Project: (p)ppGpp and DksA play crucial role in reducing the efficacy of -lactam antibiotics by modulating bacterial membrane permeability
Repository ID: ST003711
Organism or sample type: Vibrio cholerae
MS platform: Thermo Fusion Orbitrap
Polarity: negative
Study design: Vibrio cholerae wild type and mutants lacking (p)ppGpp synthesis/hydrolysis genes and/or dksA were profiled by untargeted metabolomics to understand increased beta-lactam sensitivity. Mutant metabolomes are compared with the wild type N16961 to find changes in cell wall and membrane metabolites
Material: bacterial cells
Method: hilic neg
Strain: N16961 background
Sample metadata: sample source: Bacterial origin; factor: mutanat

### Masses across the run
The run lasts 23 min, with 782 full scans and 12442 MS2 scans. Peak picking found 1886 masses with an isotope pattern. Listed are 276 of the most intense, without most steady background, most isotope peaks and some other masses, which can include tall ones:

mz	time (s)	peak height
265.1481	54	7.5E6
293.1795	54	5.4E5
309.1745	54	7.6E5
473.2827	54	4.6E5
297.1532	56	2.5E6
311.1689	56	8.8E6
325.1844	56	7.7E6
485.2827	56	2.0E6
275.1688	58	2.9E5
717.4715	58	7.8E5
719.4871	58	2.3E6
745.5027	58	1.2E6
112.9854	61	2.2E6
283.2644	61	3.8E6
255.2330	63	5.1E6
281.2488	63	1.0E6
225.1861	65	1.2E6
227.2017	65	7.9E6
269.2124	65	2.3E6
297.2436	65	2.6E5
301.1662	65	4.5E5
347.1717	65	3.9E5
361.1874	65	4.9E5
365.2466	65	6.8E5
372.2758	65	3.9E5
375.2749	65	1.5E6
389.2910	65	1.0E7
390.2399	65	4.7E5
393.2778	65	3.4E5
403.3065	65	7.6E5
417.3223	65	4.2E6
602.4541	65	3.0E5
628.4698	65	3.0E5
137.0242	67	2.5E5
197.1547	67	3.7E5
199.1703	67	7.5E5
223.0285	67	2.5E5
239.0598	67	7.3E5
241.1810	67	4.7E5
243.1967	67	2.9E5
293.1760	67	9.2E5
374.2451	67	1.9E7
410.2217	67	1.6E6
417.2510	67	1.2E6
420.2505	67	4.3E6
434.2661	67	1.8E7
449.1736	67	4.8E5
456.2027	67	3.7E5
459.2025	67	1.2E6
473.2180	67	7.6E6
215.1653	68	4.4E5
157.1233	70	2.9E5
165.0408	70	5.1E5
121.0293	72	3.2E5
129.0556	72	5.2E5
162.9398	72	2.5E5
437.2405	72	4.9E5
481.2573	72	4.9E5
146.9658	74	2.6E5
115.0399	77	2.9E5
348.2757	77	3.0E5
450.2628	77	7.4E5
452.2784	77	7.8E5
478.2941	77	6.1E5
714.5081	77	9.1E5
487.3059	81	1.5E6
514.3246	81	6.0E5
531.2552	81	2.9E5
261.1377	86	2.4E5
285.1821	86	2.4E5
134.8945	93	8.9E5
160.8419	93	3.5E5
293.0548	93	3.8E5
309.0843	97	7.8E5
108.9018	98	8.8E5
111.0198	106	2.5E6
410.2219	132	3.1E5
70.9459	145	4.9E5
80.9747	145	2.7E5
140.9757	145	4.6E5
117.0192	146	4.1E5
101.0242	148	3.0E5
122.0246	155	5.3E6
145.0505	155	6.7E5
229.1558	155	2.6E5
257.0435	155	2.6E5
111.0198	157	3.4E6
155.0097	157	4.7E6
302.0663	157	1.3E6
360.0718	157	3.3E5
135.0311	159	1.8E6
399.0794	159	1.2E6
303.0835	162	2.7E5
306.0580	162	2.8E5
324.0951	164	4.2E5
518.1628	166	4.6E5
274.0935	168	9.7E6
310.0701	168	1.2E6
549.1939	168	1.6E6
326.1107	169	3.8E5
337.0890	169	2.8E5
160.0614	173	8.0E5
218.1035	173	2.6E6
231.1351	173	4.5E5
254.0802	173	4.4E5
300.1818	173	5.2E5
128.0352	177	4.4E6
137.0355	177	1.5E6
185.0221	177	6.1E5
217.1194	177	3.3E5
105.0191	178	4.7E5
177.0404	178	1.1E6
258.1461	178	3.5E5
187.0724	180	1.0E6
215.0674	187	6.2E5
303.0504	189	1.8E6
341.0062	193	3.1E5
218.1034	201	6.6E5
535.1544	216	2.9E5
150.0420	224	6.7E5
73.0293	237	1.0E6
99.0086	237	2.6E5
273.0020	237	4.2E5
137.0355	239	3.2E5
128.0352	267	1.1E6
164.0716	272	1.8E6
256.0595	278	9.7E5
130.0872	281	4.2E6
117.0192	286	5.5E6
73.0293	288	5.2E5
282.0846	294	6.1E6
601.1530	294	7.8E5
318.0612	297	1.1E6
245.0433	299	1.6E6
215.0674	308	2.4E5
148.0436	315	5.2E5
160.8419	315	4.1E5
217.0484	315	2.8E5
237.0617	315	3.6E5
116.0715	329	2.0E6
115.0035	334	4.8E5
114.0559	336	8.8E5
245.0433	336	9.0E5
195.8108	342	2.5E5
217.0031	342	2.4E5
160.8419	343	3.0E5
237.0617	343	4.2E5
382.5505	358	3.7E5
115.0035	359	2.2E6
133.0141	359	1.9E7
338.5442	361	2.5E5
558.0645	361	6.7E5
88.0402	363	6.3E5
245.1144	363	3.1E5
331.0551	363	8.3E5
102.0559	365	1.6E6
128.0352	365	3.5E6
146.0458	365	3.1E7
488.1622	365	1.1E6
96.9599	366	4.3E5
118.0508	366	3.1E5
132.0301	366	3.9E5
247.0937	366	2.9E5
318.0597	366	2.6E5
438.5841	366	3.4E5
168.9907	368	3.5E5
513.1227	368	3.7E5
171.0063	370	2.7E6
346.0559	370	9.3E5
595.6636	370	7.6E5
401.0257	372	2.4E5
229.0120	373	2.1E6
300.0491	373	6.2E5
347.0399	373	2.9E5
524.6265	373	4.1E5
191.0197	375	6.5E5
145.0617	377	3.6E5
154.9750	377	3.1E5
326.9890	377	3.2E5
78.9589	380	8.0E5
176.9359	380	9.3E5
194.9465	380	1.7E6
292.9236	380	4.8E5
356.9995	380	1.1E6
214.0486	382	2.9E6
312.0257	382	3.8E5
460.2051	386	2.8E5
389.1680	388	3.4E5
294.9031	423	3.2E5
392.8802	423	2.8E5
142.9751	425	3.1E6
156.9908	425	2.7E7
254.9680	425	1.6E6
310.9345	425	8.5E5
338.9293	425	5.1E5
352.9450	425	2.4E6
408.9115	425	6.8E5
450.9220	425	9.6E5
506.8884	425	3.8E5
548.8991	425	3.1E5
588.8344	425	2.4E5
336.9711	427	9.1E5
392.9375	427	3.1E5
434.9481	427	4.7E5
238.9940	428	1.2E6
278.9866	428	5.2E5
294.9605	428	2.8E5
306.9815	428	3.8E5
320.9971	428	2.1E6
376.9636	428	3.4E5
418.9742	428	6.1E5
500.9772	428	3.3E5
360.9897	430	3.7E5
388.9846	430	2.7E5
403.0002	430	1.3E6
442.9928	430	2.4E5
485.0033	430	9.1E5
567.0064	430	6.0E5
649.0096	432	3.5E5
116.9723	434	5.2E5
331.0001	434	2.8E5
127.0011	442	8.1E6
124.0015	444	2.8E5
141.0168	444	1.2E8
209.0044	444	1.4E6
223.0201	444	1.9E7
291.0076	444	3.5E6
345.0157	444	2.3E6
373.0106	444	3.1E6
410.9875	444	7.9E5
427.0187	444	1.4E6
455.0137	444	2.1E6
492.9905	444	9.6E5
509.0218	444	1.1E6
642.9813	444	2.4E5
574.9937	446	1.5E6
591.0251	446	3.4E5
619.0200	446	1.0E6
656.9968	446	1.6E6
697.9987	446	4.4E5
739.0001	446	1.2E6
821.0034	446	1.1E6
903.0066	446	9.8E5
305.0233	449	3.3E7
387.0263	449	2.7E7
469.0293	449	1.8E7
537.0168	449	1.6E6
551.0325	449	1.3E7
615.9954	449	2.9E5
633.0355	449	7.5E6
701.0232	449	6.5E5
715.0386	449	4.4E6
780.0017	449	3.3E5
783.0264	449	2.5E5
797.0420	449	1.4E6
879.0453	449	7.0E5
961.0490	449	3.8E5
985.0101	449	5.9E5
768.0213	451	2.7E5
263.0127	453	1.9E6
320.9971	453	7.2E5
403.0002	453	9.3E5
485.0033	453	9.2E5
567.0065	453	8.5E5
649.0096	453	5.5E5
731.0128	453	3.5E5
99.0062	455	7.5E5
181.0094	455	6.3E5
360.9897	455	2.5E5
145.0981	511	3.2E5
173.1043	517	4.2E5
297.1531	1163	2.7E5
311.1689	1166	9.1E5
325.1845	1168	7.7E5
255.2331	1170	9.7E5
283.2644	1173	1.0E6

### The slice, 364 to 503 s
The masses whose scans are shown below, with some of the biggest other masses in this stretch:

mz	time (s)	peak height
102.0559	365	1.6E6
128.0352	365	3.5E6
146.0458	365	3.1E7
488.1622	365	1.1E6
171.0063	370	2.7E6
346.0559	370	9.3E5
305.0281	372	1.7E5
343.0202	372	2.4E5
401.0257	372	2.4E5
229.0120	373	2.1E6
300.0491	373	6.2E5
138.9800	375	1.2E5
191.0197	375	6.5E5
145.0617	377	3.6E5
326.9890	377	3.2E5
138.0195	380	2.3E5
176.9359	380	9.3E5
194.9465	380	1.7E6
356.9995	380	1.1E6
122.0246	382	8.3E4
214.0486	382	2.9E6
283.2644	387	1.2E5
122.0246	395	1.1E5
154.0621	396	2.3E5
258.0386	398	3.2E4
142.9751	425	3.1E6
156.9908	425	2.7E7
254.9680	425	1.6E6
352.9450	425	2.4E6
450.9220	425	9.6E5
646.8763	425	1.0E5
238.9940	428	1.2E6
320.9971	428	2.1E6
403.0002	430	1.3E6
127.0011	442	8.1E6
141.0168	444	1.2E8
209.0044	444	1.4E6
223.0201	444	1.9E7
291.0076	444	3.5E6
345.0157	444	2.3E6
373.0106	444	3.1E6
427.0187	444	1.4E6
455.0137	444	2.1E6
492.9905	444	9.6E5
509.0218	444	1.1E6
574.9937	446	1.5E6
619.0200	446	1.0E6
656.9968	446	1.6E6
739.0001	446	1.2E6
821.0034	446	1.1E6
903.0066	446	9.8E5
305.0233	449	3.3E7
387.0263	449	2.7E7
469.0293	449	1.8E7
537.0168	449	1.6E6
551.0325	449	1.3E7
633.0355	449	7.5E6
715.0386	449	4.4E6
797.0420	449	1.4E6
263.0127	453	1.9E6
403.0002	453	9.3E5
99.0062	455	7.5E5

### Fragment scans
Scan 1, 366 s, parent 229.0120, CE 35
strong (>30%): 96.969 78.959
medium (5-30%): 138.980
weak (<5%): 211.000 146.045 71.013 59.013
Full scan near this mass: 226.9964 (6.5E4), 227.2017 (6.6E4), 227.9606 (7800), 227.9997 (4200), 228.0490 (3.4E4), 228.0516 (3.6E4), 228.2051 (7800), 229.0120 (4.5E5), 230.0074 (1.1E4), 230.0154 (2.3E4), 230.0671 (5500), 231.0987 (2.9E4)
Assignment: Ion formula C5H10O8P-; adduct and structure open. (p = 1.00).
Fragment ions: 78.959 O3P-; 96.969 H2O4P-; 138.980 C2H4O5P- (loss of C3H6O3)

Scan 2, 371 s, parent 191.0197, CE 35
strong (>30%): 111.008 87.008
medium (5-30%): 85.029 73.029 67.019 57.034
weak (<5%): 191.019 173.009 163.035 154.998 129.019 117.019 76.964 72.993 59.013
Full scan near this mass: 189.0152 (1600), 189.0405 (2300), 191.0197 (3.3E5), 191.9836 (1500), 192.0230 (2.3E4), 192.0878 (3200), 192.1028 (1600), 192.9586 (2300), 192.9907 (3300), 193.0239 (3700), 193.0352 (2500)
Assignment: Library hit: Citric acid; C6H8O7; [M-H]-; O=C(O)CC(O)(CC(=O)O)C(=O)O.
Fragment ions: 57.034 C3H5O-; 59.013 C2H3O2- acetate or sugar cross-ring ion; 67.019 C4H3O-; 85.029 C4H5O2-; 87.008 C3H3O3-; 111.008 C5H3O3- (loss of CH4O4); 129.019 C5H5O4- (loss of CH2O3); 191.019 precursor

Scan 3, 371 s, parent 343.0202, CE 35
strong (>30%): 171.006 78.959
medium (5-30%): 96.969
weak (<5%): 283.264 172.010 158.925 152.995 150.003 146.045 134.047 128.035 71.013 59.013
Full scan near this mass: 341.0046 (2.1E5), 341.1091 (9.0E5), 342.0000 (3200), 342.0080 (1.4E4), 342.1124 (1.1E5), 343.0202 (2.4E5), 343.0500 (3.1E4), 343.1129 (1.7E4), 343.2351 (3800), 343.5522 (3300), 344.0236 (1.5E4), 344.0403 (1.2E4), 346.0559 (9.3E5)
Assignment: Tentative composition C6H17O12P2-. (p = 0.86).
Fragment ions: 78.959 O3P-; 96.969 H2O4P-; 171.006 C3H8O6P-

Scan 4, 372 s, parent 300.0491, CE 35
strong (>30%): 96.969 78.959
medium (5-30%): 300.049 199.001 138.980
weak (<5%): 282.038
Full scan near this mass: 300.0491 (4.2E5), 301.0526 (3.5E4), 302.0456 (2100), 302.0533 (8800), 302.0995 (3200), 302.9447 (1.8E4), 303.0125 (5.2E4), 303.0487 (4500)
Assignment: [M-H]- of C8H16NO9P; best candidate, uncertain: N-Acetyl-D-Glucosamine 6-Phosphate, CC(=O)NC1C(O)OC(COP(=O)(O)O)C(O)C1O. (p = 0.61). Likely class: Organooxygen compounds.
Structure candidates for C8H16NO9P [M-H]-, most likely first: N-Acetyl-D-Glucosamine 6-Phosphate, CC(=O)NC1C(O)OC(COP(=O)(O)O)C(O)C1O 0.61; CC(=O)NC(C=O)C(O)C(O)C(O)COP(=O)(O)O 0.07; not listed 0.32
Fragment ions: 78.959 O3P-; 96.969 H2O4P-; 138.980 C2H4O5P-; 199.001 C4H8O7P-; 300.049 precursor

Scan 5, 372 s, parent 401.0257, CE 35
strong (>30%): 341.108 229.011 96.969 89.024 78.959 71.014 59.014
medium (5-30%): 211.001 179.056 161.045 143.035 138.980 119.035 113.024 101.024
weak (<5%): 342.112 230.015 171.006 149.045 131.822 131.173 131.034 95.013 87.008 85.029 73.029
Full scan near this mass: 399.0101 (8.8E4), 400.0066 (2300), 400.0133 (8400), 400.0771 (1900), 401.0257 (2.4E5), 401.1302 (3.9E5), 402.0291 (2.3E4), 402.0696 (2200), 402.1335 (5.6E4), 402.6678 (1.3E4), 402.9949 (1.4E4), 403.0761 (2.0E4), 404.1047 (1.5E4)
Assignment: Tentative composition C8H19O14P2-. (p = 0.55) The spectrum may be mixed.
Fragment ions: 59.014 C2H3O2-; 71.014 C3H3O2-; 78.959 O3P-; 89.024 C3H5O3-; 96.969 H2O4P-; 101.024 C4H5O3-; 113.024 C5H5O3-; 119.035 C4H7O4-; 131.034 C5H7O4-; 138.980 C2H4O5P-; 143.035 C6H7O4-; 161.045 C6H9O5-; 179.056 C6H11O6-; 211.001 C5H8O7P-; 229.011 C5H10O8P-

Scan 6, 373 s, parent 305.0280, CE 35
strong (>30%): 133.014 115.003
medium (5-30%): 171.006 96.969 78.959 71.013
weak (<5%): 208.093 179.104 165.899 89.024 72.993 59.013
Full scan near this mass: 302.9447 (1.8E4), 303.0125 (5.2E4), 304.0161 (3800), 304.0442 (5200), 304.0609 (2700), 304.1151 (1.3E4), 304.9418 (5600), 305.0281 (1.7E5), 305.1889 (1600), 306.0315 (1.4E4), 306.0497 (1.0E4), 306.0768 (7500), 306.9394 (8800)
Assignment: Tentative composition C7H14O11P-. (p = 0.50).
Fragment ions: 71.013 C3H3O2-; 78.959 O3P-; 96.969 H2O4P-; 115.003 C4H3O4-; 133.014 C4H5O5-; 171.006 C3H8O6P-

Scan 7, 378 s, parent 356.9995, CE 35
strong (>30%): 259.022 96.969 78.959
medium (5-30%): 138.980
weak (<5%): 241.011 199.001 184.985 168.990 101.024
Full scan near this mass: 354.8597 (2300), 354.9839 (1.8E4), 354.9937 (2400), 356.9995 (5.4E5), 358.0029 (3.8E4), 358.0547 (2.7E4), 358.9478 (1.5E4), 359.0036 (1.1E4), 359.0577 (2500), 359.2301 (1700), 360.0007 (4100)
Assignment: Ion formula C6H15O13P2-; adduct and structure open. (p = 0.99).
Fragment ions: 78.959 O3P-; 96.969 H2O4P-; 138.980 C2H4O5P-; 259.022 C6H12O9P- (loss of H3PO4)

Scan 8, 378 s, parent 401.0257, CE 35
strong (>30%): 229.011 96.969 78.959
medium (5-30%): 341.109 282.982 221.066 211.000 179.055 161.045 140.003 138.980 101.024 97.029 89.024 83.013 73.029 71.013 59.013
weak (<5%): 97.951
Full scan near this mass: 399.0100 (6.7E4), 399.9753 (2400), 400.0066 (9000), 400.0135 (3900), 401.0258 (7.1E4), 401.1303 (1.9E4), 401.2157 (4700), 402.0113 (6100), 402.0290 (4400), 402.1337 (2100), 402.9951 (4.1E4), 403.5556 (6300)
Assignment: Tentative composition C8H19O14P2-. (p = 0.55).
Fragment ions: 59.013 C2H3O2-; 71.013 C3H3O2-; 73.029 C3H5O2-; 78.959 O3P-; 83.013 C4H3O2-; 89.024 C3H5O3-; 96.969 H2O4P-; 97.029 C5H5O2-; 101.024 C4H5O3-; 138.980 C2H4O5P-; 161.045 C6H9O5-; 179.055 C6H11O6-; 211.000 C5H8O7P-; 229.011 C5H10O8P-

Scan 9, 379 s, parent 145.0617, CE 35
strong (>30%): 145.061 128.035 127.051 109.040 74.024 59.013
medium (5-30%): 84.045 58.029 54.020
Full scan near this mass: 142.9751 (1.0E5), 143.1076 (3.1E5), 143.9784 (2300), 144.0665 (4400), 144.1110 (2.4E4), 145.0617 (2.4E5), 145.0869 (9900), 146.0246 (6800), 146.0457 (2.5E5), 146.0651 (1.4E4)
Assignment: Ion C5H9N2O3-, likely [M-H]- of C5H10N2O3; structure open. (p = 0.97).
Structure candidates for C5H10N2O3 [M-H]-, most likely first: Glutamine, NC(=O)CCC(N)C(=O)O 0.32; 4,4-diamino-5-oxopentanoic acid, NC(N)(C=O)CCC(=O)O 0.03; not listed 0.65
Fragment ions: 58.029 C2H4NO- (loss of C3H5NO2); 59.013 C2H3O2- (loss of C3H6N2O); 74.024 C2H4NO2- (loss of C3H5NO); 84.045 C4H6NO- (loss of CH3NO2); 109.040 C5H5N2O- (loss of 2 H2O); 127.051 C5H7N2O2- (loss of H2O); 128.035 C5H6NO3- (loss of NH3); 145.061 precursor

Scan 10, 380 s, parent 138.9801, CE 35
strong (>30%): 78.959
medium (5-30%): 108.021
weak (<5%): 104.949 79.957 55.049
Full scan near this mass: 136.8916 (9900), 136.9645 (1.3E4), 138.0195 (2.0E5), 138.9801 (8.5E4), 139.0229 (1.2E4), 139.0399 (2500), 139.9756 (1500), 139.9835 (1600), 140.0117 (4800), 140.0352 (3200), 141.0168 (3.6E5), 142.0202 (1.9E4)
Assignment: This mass peaks at the same time as that of scan 1, which has this ion among its fragments, so it may be a piece broken off in the ion source. Without that clue: Ion formula C2H4O5P-; adduct and structure open. (p = 0.99).
Fragment ions: 78.959 O3P- (loss of C2H4O2)

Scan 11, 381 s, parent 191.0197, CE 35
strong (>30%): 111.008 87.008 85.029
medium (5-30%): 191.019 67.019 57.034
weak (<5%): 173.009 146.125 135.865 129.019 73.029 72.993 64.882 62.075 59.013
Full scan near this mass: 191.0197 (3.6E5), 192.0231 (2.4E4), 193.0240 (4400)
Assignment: Level 2: Citric acid | C6H8O7 | [M-H]- | O=C(O)CC(O)(CC(=O)O)C(=O)O.
Fragment ions: 57.034 C3H5O-; 59.013 C2H3O2- acetate or sugar cross-ring ion; 67.019 C4H3O-; 85.029 C4H5O2-; 87.008 C3H3O3-; 111.008 C5H3O3- (loss of CH4O4); 129.019 C5H5O4- (loss of CH2O3); 191.019 precursor

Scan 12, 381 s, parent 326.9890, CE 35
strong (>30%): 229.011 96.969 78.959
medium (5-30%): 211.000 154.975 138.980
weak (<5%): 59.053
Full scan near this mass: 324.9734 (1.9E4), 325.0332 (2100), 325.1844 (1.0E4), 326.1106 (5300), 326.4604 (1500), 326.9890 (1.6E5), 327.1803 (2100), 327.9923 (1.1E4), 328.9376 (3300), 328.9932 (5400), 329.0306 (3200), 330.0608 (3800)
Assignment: Ion formula C5H13O12P2-; adduct and structure open. (p = 0.99).
Fragment ions: 78.959 O3P-; 96.969 H2O4P-; 138.980 C2H4O5P-; 154.975 C2H4O6P-; 229.011 C5H10O8P- (loss of H3PO4)

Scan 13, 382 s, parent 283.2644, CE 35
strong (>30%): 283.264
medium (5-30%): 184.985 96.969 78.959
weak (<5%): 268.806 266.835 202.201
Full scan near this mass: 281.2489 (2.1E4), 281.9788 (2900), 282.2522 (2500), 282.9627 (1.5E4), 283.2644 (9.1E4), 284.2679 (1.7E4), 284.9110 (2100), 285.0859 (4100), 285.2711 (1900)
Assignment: Tentative composition C18H35O2-.

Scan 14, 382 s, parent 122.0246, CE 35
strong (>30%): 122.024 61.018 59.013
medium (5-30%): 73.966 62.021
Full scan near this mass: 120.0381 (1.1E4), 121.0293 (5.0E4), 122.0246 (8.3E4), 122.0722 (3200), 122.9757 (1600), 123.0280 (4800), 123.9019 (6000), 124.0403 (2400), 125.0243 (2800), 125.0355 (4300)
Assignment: Tentative composition C6H4NO2-. A better scan would help confirm this.

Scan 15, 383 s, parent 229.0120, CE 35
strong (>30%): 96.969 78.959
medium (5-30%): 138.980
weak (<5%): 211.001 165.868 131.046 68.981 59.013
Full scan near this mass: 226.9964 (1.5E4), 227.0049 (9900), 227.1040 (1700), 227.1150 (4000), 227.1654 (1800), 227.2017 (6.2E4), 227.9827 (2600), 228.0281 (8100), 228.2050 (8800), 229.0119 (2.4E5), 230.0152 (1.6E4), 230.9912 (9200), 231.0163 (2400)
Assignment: Ion formula C5H10O8P-; adduct and structure open. (p = 1.00).
Fragment ions: 78.959 O3P-; 96.969 H2O4P-; 138.980 C2H4O5P- (loss of C3H6O3); 211.001 C5H8O7P- (loss of H2O)

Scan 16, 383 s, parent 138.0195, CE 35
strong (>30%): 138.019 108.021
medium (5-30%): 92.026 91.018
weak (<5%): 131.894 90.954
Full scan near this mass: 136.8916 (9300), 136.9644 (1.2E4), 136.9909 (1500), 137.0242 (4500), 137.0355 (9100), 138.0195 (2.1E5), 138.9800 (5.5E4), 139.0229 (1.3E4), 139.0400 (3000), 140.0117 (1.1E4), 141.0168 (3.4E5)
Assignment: Ion C6H4NO3-, likely [M-H]- of C6H5NO3; structure open.

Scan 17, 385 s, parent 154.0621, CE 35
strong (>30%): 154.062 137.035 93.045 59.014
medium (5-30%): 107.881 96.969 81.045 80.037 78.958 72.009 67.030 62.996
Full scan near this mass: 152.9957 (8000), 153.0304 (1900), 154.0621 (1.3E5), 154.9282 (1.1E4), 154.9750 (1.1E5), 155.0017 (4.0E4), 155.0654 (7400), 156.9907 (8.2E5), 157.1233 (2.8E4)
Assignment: [M-H]- of C6H9N3O2. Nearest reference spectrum histidine, NC(Cc1cnc[nH]1)C(=O)O; the fit is partial, so an isomer is as likely.
Fragment ions: 67.030 C3H3N2- (loss of C3H5NO2); 72.009 C2H2NO2- (loss of C4H6N2); 80.037 C4H4N2-•; 81.045 C4H5N2- (loss of C2H3NO2); 93.045 C5H5N2- (loss of CH3NO2); 137.035 C6H5N2O2- (loss of NH3); 154.062 precursor

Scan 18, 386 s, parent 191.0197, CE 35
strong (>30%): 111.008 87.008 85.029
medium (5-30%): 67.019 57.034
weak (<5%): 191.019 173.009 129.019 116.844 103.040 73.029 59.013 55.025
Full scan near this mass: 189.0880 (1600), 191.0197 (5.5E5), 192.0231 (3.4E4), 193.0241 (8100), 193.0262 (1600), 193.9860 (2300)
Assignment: [M-H]-, C6H8O7, O=C(O)CC(O)(CC(=O)O)C(=O)O, Citric acid [level 2].
Fragment ions: 57.034 C3H5O-; 59.013 C2H3O2- acetate or sugar cross-ring ion; 67.019 C4H3O-; 85.029 C4H5O2-; 87.008 C3H3O3-; 111.008 C5H3O3- (loss of CH4O4); 129.019 C5H5O4- (loss of CH2O3); 191.019 precursor

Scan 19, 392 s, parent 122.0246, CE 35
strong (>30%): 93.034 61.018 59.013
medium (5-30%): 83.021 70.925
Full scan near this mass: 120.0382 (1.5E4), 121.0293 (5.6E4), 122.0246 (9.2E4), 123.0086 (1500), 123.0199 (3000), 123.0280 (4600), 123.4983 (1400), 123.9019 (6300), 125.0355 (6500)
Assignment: Tentative composition C6H4NO2-. A better scan would help confirm this.

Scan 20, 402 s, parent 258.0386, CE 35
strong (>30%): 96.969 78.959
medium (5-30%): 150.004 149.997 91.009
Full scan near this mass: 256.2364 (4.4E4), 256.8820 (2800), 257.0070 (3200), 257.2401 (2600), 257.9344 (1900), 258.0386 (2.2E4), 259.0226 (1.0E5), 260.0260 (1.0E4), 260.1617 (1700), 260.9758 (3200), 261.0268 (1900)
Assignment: Ion C6H13NO8P-, likely [M-H]- of C6H14NO8P; structure open. (p = 0.98).
Structure candidates for C6H14NO8P [M-H]-, most likely first: Glucosamine 6-phosphate, NC1C(O)OC(COP(=O)(O)O)C(O)C1O 0.32; Glucosamine-1P, NC1C(OP(=O)(O)O)OC(CO)C(O)C1O 0.28; 3-amino-3-deoxy-6-O-phosphono-glucopyranose, NC1C(O)C(O)OC(COP(=O)(O)O)C1O 0.08; not listed 0.32
Fragment ions: 78.959 O3P-; 96.969 H2O4P-

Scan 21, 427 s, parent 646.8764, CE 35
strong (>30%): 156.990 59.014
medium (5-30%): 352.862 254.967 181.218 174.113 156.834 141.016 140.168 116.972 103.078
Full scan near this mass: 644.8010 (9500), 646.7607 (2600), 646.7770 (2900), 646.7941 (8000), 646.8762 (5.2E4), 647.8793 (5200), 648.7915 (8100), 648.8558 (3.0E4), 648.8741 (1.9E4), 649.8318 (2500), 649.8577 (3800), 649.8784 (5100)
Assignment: No formula scored well. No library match.

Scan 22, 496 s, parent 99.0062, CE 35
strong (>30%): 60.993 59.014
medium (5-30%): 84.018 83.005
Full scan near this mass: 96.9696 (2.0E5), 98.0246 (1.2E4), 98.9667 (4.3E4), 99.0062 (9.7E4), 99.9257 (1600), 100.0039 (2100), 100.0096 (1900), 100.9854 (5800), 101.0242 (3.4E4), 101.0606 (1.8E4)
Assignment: Reads as salt cluster ion (C2H4O3Na-). A better scan would help confirm this. (p = 0.95)

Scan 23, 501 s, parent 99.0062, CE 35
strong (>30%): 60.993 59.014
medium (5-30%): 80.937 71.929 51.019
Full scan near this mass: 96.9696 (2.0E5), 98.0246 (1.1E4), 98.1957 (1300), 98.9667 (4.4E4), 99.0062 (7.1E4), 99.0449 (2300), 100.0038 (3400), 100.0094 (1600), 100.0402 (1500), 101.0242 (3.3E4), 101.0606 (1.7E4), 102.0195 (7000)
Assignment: Reads as salt cluster ion (C2H4O3Na-). A better scan would help confirm this. (p = 0.95)

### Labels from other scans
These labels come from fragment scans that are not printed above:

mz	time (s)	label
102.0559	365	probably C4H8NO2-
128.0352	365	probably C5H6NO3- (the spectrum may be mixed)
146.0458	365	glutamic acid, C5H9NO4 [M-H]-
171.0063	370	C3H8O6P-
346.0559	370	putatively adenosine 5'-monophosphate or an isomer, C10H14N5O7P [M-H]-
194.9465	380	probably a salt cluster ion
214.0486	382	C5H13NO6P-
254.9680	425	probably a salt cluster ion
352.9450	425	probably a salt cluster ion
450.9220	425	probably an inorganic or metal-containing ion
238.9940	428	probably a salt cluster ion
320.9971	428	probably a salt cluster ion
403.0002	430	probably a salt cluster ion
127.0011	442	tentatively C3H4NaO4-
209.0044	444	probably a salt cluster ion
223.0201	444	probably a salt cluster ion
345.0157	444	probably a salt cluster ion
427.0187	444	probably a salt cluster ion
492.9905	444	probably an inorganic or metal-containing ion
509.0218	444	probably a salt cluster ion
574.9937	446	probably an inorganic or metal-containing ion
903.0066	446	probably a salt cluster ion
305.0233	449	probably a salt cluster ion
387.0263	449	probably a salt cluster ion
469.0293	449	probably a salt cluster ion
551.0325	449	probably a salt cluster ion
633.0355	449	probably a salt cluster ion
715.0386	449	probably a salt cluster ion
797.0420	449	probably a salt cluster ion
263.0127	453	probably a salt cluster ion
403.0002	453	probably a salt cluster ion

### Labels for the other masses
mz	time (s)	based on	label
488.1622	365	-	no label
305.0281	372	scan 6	tentatively C7H14O11P-
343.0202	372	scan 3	tentatively C6H17O12P2-
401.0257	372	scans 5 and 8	tentatively C8H19O14P2- (the spectrum may be mixed)
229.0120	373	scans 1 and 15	C5H10O8P-
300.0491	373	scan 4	tentatively N-Acetyl-D-Glucosamine 6-Phosphate, C8H16NO9P [M-H]-
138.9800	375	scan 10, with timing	C2H4O5P-, probably an in-source fragment of the molecule that gives 229.0120 (C5H10O8P-)
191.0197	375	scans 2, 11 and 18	putatively Citric acid, C6H8O7 [M-H]-
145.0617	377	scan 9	probably C5H10N2O3 [M-H]-
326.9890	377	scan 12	C5H13O12P2-
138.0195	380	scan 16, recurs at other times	probably C6H5NO3 [M-H]- (perhaps background, or a peak's tail)
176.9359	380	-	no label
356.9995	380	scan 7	C6H15O13P2-
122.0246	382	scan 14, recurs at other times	tentatively C6H4NO2- (perhaps background, or a peak's tail)
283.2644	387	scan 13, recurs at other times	tentatively C18H35O2- (perhaps background, or a peak's tail)
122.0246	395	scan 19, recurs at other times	tentatively C6H4NO2- (perhaps background, or a peak's tail)
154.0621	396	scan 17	tentatively histidine or an isomer, C6H9N3O2 [M-H]-
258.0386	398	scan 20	probably C6H14NO8P [M-H]-
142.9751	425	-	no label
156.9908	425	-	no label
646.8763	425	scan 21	no label
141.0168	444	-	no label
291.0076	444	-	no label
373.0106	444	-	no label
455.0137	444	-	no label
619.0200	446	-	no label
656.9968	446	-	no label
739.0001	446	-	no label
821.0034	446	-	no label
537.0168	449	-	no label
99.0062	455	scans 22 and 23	probably a salt cluster ion